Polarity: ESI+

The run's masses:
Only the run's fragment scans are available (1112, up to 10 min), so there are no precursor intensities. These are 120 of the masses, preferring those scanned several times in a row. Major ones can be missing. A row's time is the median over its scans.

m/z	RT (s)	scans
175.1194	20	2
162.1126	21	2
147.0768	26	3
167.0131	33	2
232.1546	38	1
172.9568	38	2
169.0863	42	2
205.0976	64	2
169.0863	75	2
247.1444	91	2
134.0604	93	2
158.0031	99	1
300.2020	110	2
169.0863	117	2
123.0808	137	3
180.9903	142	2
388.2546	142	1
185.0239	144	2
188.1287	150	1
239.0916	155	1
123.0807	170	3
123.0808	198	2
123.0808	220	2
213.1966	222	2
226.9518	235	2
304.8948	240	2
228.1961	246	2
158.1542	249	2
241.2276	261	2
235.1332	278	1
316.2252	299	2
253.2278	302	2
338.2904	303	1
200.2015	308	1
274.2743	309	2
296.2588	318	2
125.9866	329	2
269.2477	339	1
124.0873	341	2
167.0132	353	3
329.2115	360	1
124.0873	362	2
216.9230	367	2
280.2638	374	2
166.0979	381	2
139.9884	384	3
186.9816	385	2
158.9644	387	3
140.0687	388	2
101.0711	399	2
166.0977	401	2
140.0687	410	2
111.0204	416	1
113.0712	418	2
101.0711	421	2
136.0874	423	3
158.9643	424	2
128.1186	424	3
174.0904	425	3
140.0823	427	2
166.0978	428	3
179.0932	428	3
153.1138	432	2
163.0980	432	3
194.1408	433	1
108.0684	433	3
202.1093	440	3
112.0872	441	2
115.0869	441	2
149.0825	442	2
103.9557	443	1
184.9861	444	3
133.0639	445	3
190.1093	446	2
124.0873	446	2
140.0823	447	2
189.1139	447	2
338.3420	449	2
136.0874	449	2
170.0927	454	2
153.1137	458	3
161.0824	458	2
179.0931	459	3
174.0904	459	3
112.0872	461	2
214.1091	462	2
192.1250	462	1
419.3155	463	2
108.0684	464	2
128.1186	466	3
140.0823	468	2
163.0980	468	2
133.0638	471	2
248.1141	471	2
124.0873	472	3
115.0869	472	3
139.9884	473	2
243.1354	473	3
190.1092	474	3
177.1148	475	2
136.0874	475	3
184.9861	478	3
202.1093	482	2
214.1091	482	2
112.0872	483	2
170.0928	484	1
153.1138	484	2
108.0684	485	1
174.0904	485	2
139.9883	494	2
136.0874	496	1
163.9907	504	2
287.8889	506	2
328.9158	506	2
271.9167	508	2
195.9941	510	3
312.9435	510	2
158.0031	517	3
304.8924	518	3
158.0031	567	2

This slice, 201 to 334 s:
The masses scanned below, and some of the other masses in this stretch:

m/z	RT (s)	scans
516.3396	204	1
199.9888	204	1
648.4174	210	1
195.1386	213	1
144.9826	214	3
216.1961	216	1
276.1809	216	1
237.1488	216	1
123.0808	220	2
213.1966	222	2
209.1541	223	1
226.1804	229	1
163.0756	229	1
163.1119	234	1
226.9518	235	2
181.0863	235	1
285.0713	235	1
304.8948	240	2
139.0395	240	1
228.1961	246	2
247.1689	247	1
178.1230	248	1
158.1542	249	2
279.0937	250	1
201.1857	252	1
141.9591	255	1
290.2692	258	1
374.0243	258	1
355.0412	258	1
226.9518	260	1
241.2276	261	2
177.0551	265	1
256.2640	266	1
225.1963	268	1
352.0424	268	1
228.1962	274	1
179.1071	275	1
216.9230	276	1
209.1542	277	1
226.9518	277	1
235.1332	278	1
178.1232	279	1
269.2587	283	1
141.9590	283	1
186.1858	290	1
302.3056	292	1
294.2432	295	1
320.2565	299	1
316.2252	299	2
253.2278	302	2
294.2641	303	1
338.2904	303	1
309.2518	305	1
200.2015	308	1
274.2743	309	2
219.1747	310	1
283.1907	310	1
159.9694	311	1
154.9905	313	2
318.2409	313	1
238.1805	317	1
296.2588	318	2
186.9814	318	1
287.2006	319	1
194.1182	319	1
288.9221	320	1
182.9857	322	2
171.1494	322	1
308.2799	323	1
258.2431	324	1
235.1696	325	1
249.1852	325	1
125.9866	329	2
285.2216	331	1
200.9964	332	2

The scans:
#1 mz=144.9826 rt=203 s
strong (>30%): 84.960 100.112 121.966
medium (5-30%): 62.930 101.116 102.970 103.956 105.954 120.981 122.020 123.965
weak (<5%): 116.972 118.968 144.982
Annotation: Reads as inorganic or metal-containing ion. (p = 0.80)

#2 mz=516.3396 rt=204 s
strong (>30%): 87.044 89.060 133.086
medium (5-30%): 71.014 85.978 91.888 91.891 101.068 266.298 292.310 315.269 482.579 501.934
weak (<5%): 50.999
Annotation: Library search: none. Formula: undetermined. By mass alone: 133.086 C6H13O3+, 89.060 C4H9O2+, 87.044 C4H7O2+.

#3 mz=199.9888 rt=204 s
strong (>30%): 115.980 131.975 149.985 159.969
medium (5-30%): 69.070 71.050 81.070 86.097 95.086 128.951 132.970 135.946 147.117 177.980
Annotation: Reads as inorganic or metal-containing ion. (p = 0.80)

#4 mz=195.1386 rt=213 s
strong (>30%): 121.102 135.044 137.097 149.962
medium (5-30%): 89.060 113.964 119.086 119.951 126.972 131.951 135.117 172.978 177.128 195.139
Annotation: C12H19O2+; most likely C12H18O2 as [M+H]+. No structure assigned. (p = 0.82).
Peak assignments: m/z 119.086 C9H11+ (loss of C3H8O2); m/z 121.102 C9H13+ (loss of C3H6O2); m/z 135.117 C10H15+ (loss of C2H4O2); m/z 137.097 C9H13O+ (loss of C3H6O); m/z 177.128 C12H17O+ (loss of H2O); m/z 195.139 C12H19O2+ (precursor)

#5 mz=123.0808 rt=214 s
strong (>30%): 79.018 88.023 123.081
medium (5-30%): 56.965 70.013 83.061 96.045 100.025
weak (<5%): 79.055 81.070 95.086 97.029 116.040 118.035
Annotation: Ion formula C8H11O+; adduct and structure open. May be an in-source fragment.

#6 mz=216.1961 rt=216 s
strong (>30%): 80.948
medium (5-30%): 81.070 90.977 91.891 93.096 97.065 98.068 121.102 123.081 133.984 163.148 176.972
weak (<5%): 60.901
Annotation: C12H26NO2+; most likely C12H22O2 as [M+NH4]+. No structure assigned. Some main peaks are unassigned, so the spectrum may be mixed.

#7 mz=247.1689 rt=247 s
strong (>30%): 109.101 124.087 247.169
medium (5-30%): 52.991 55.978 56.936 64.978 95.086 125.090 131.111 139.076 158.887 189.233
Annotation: Possibly a dimer of the ion at 124.087. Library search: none. Formula: undetermined. By mass alone: 124.087 C6H10N3+, 109.101 C8H13+, 95.086 C7H11+.

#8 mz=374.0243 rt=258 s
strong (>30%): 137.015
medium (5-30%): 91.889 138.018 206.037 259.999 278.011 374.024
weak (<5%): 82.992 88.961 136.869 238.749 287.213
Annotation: [M+Na]+ of C14H13N3O4S2, probably Meloxicam, Cc1cnc(NC(=O)C2=C(O)c3ccccc3S(=O)(=O)N2C)s1. (p = 0.87). Class: Benzothiazines.
Structure candidates for C14H13N3O4S2 [M+Na]+, most likely first: Meloxicam, Cc1cnc(NC(=O)C2=C(O)c3ccccc3S(=O)(=O)N2C)s1 (0.87); Cc1csc(NC(=O)C2=C(O)c3ccccc3S(=O)(=O)N2C)n1 (0.05); something else (0.08)
Peak assignments: m/z 137.015 C4H6N2NaS+; m/z 206.037 C7H9N3NaOS+; m/z 259.999 C10H7NNaO4S+; m/z 374.024 C14H13N3NaO4S2+ (precursor)

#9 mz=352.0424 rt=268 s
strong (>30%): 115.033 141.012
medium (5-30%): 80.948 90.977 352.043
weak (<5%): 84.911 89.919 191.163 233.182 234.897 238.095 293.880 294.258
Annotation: [M+H]+ of C14H13N3O4S2, probably Meloxicam, Cc1cnc(NC(=O)C2=C(O)c3ccccc3S(=O)(=O)N2C)s1. (p = 0.85). Class: Benzothiazines.
Structure candidates for C14H13N3O4S2 [M+H]+, most likely first: Meloxicam, Cc1cnc(NC(=O)C2=C(O)c3ccccc3S(=O)(=O)N2C)s1 (0.85); CN1C(C(=O)N=c2sccn2C)=C(O)c2ccccc2S1(=O)=O (in silico) (0.03); something else (0.12)
Peak assignments: m/z 115.033 C4H7N2S+ from *Nc1ncc(C)s1; m/z 141.012 C5H5N2OS+ from *C(=O)Nc1ncc(C)s1; m/z 352.043 C14H14N3O4S2+ (precursor)

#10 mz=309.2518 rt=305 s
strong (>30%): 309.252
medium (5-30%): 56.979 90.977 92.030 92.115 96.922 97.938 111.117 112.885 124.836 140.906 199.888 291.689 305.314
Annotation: Ion formula probably C16H34N2NaO2+. This ion alone may not settle the call.

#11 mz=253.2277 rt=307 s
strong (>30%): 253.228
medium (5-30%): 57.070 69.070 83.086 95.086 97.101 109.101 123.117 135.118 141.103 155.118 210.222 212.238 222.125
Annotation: Ion formula probably C15H29N2O+. (p = 0.70).
Structure candidates for C15H28N2O [M+H]+, most likely first: 2-[2-[(E)-dec-5-enyl]-1,2-dihydroimidazol-3-yl]ethanol, CCCCC=CCCCCC1NC=CN1CCO (0.05); 1-diazopentadecan-2-one, CCCCCCCCCCCCCC(=O)C=[N+]=[N-] (0.04); 2-[2-[(E)-dec-6-enyl]-1,2-dihydroimidazol-3-yl]ethanol, CCCC=CCCCCCC1NC=CN1CCO (0.04); something else (0.87)
Peak assignments: m/z 57.070 C4H9+; m/z 69.070 C5H9+; m/z 83.086 C6H11+; m/z 95.086 C7H11+; m/z 97.101 C7H13+; m/z 109.101 C8H13+; m/z 123.117 C9H15+; m/z 135.118 C10H15+; m/z 141.103 C7H13N2O+; m/z 155.118 C8H15N2O+ (loss of C7H14); m/z 210.222 C14H28N+ (loss of HNCO); m/z 253.228 C15H29N2O+ (precursor)

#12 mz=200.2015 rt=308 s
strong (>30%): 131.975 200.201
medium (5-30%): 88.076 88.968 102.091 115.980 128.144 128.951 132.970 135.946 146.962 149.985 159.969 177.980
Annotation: Reads as inorganic or metal-containing ion. (p = 0.80)

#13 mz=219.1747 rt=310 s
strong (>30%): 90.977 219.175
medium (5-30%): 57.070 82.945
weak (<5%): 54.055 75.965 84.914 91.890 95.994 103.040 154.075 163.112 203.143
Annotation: Ion formula probably C15H23O+.

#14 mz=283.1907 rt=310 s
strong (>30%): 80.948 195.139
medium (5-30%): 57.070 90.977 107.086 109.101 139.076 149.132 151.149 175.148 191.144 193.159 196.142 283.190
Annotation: C16H27O4+; most likely C16H26O4 as [M+H]+. No structure assigned. (p = 0.84).
Peak assignments: m/z 57.070 C4H9+; m/z 107.086 C8H11+; m/z 109.101 C8H13+; m/z 139.076 C8H11O2+; m/z 149.132 C11H17+; m/z 151.149 C11H19+; m/z 175.148 C13H19+; m/z 191.144 C13H19O+ (loss of C3H8O3); m/z 193.159 C13H21O+ (loss of C3H6O3); m/z 195.139 C12H19O2+ (loss of C4H8O2); m/z 283.190 C16H27O4+ (precursor)

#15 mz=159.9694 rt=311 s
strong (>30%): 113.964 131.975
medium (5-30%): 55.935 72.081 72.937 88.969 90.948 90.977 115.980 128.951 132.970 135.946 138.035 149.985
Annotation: Reads as inorganic or metal-containing ion. (p = 0.80)

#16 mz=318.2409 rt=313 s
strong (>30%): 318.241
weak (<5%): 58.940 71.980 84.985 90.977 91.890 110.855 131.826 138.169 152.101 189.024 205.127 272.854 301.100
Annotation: Ion formula C18H33NNaO2+; adduct and structure open. This ion alone may not settle the call.

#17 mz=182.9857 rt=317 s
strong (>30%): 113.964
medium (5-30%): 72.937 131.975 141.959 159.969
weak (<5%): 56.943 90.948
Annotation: Reads as inorganic or metal-containing ion. (p = 0.80)

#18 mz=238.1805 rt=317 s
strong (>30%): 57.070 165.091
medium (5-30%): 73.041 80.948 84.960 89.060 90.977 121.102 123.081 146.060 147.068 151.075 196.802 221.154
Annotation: Tentatively 2,6-Di-tert-butyl-1,4-benzoquinone, CC(C)(C)C1=CC(=O)C=C(C(C)(C)C)C1=O (C14H20O2, [M+NH4]+). (p = 0.61).
Structure candidates for C14H20O2 [M+NH4]+, most likely first: 2,6-Di-tert-butyl-1,4-benzoquinone, CC(C)(C)C1=CC(=O)C=C(C(C)(C)C)C1=O (0.61); CC(C)(C)C1=CC(=O)C(C(C)(C)C)=CC1=O (0.12); something else (0.27)
Peak assignments: m/z 57.070 C4H9+; m/z 121.102 C9H13+; m/z 123.081 C8H11O+; m/z 151.075 C9H11O2+ (loss of C5H13N); m/z 165.091 C10H13O2+ (loss of C4H11N); m/z 221.154 C14H21O2+ (loss of NH3)

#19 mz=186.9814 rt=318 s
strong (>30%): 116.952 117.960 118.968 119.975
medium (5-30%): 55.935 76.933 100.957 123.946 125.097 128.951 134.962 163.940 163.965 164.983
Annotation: Reads as inorganic or metal-containing ion. (p = 0.80)

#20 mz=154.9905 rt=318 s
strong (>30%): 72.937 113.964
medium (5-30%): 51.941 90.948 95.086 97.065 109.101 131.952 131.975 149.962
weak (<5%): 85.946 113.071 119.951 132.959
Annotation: Reads as inorganic or metal-containing ion. (p = 0.80)

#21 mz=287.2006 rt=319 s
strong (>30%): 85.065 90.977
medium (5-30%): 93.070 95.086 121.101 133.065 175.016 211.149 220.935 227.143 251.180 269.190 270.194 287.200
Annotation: Ion formula probably C19H27O2+. Some main peaks are unassigned, so the spectrum may be mixed.

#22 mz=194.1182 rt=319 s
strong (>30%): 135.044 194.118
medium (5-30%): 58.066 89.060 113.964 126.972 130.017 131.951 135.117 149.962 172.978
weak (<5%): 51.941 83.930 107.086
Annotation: Ion formula probably C11H16NO2+. (p = 0.66).
Structure candidates for C11H16NO2 [M]+, most likely first: (3-carboxyphenyl)methyl-trimethylazanium, C[N+](C)(C)Cc1cccc(C(=O)O)c1 (0.46); (4-carboxyphenyl)methyl-trimethylazanium, C[N+](C)(C)Cc1ccc(C(=O)O)cc1 (0.05); something else (0.49)
Peak assignments: m/z 58.066 C3H8N+; m/z 107.086 C8H11+ (loss of C3H5NO2); m/z 135.044 C8H7O2+ (loss of C3H9N); m/z 135.117 C10H15+ (loss of CHNO2); m/z 194.118 C11H16NO2+ (precursor)

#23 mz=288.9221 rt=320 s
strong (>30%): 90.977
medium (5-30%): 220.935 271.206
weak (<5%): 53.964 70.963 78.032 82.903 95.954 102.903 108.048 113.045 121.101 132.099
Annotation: Reads as inorganic or metal-containing ion. (p = 0.65)

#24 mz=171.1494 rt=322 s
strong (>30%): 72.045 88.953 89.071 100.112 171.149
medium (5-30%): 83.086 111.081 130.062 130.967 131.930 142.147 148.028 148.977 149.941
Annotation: C9H19N2O+; most likely C9H18N2O as [M+H]+. No structure assigned. (p = 0.86).
Structure candidates for C9H18N2O [M+H]+, most likely first: 3-Cyclohexyl-1,1-dimethylurea, CN(C)C(=O)NC1CCCCC1 (0.31); 1-Cyclohexyl-3-ethylurea, CCNC(=O)NC1CCCCC1 (0.04); something else (0.65)
Peak assignments: m/z 72.045 C3H6NO+ (loss of C6H13N); m/z 83.086 C6H11+ (loss of C3H8N2O); m/z 89.071 C3H9N2O+ (loss of C6H10); m/z 100.112 C6H14N+ (loss of C3H5NO); m/z 111.081 C7H11O+ (loss of C2H8N2); m/z 171.149 C9H19N2O+ (precursor)

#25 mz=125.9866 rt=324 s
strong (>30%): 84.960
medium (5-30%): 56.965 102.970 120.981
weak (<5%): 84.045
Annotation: Likely calcium adduct ion: CaC3H4NO2+. (p = 0.65)

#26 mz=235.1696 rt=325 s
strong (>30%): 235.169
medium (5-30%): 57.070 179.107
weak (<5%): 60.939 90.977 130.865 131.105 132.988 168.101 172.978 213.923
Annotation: [M+H]+ of C15H22O2, probably 3,5-Ditert-butyl-4-hydroxybenzaldehyde, CC(C)(C)c1cc(C=O)cc(C(C)(C)C)c1O. (p = 0.82).
Structure candidates for C15H22O2 [M+H]+, most likely first: 3,5-Ditert-butyl-4-hydroxybenzaldehyde, CC(C)(C)c1cc(C=O)cc(C(C)(C)C)c1O (0.82); 3,5-Di-tert-butylsalicylaldehyde, CC(C)(C)c1cc(C=O)c(O)c(C(C)(C)C)c1 (0.08); something else (0.10)
Peak assignments: m/z 57.070 C4H9+ from *C(C)(C)C; m/z 179.107 C11H15O2+ from *c1cc(C=O)cc(C(C)(C)C)c1O; m/z 235.169 C15H23O2+ (precursor)

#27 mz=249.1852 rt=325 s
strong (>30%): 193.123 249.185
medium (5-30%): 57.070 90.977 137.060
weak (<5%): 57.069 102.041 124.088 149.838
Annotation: [M+H]+ of C16H24O2, probably 3',5'-Bis(tert-butyl)-4'-hydroxyacetophenone, CC(=O)c1cc(C(C)(C)C)c(O)c(C(C)(C)C)c1. (p = 0.73).
Structure candidates for C16H24O2 [M+H]+, most likely first: 3',5'-Bis(tert-butyl)-4'-hydroxyacetophenone, CC(=O)c1cc(C(C)(C)C)c(O)c(C(C)(C)C)c1 (0.73); 1-(3,5-ditert-butyl-2-hydroxyphenyl)ethanone, CC(=O)c1cc(C(C)(C)C)cc(C(C)(C)C)c1O (0.03); 7-tert-butyl-2,2,8-trimethyl-3,4-dihydrochromen-6-ol, Cc1c2c(cc(O)c1C(C)(C)C)CCC(C)(C)O2 (0.03); something else (0.21)
Peak assignments: m/z 57.069 C4H9+ from *C(C)(C)C; m/z 57.070 C4H9+ from *C(C)(C)C; m/z 137.060 C8H9O2+; m/z 193.123 C12H17O2+ from *c1cc(C(C)=O)cc(C(C)(C)C)c1O; m/z 249.185 C16H25O2+ (precursor)

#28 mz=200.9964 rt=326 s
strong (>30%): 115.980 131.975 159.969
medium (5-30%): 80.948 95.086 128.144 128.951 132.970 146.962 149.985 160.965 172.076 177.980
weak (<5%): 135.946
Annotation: Reads as inorganic or metal-containing ion. (p = 0.80)

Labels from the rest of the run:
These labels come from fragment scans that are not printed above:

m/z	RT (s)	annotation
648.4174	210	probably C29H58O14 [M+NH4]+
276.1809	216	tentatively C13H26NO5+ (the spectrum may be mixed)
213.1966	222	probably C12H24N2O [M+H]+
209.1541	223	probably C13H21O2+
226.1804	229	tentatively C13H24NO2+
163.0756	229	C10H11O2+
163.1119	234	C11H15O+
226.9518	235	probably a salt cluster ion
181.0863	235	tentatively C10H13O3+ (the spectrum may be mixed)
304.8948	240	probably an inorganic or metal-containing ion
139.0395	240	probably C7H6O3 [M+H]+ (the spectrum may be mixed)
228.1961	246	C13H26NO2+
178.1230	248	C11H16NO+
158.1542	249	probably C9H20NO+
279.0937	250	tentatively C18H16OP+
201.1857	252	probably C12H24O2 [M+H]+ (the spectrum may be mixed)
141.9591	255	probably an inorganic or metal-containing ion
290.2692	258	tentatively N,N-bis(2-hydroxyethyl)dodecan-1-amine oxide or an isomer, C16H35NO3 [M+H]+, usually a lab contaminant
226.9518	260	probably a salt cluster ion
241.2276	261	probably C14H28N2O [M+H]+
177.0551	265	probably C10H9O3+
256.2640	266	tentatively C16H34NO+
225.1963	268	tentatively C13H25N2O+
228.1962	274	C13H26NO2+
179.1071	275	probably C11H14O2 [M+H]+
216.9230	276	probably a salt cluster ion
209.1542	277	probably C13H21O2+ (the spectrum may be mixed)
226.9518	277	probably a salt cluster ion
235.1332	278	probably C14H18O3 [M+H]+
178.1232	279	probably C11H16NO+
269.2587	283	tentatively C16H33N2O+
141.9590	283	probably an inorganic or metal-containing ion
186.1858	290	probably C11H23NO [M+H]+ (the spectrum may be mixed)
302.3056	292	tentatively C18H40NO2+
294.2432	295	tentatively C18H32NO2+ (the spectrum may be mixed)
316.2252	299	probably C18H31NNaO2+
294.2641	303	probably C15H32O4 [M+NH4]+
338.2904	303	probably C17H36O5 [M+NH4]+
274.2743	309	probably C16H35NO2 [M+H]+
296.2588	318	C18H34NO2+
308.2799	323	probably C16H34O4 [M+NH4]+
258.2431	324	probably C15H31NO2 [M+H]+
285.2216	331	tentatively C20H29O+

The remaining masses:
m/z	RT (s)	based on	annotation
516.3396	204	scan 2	not assigned
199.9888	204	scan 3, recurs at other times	probably an inorganic or metal-containing ion (perhaps background, or a peak's tail)
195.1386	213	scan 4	probably C12H18O2 [M+H]+
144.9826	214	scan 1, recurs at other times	probably an inorganic or metal-containing ion (perhaps background, or a peak's tail)
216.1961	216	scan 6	probably C12H22O2 [M+NH4]+ (the spectrum may be mixed)
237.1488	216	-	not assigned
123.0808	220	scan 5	probably C8H11O+
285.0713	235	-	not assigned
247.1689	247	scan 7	not assigned
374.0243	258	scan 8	likely Meloxicam, C14H13N3O4S2 [M+Na]+
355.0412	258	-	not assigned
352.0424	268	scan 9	likely Meloxicam, C14H13N3O4S2 [M+H]+
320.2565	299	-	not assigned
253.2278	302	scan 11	tentatively C15H29N2O+
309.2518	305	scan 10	tentatively C16H34N2NaO2+
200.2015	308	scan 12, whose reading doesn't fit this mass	not assigned
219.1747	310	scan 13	tentatively C15H23O+
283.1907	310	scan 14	probably C16H26O4 [M+H]+
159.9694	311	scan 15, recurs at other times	probably an inorganic or metal-containing ion (perhaps background, or a peak's tail)
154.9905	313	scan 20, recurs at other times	probably an inorganic or metal-containing ion (perhaps background, or a peak's tail)
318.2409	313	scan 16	probably C18H33NNaO2+
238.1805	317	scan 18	tentatively 2,6-Di-tert-butyl-1,4-benzoquinone, C14H20O2 [M+NH4]+, usually a lab contaminant
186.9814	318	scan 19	probably an inorganic or metal-containing ion
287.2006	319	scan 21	tentatively C19H27O2+ (the spectrum may be mixed)
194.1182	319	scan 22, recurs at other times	tentatively C11H16NO2+ (perhaps background, or a peak's tail)
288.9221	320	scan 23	probably an inorganic or metal-containing ion
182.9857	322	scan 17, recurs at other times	probably an inorganic or metal-containing ion (perhaps background, or a peak's tail)
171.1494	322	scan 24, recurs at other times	probably C9H18N2O [M+H]+ (perhaps background, or a peak's tail)
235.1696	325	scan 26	likely 3,5-Ditert-butyl-4-hydroxybenzaldehyde, C15H22O2 [M+H]+, usually a lab contaminant
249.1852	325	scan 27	likely 3',5'-Bis(tert-butyl)-4'-hydroxyacetophenone, C16H24O2 [M+H]+, usually a lab contaminant
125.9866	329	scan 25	probably a calcium adduct ion
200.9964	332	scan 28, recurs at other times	probably an inorganic or metal-containing ion (perhaps background, or a peak's tail)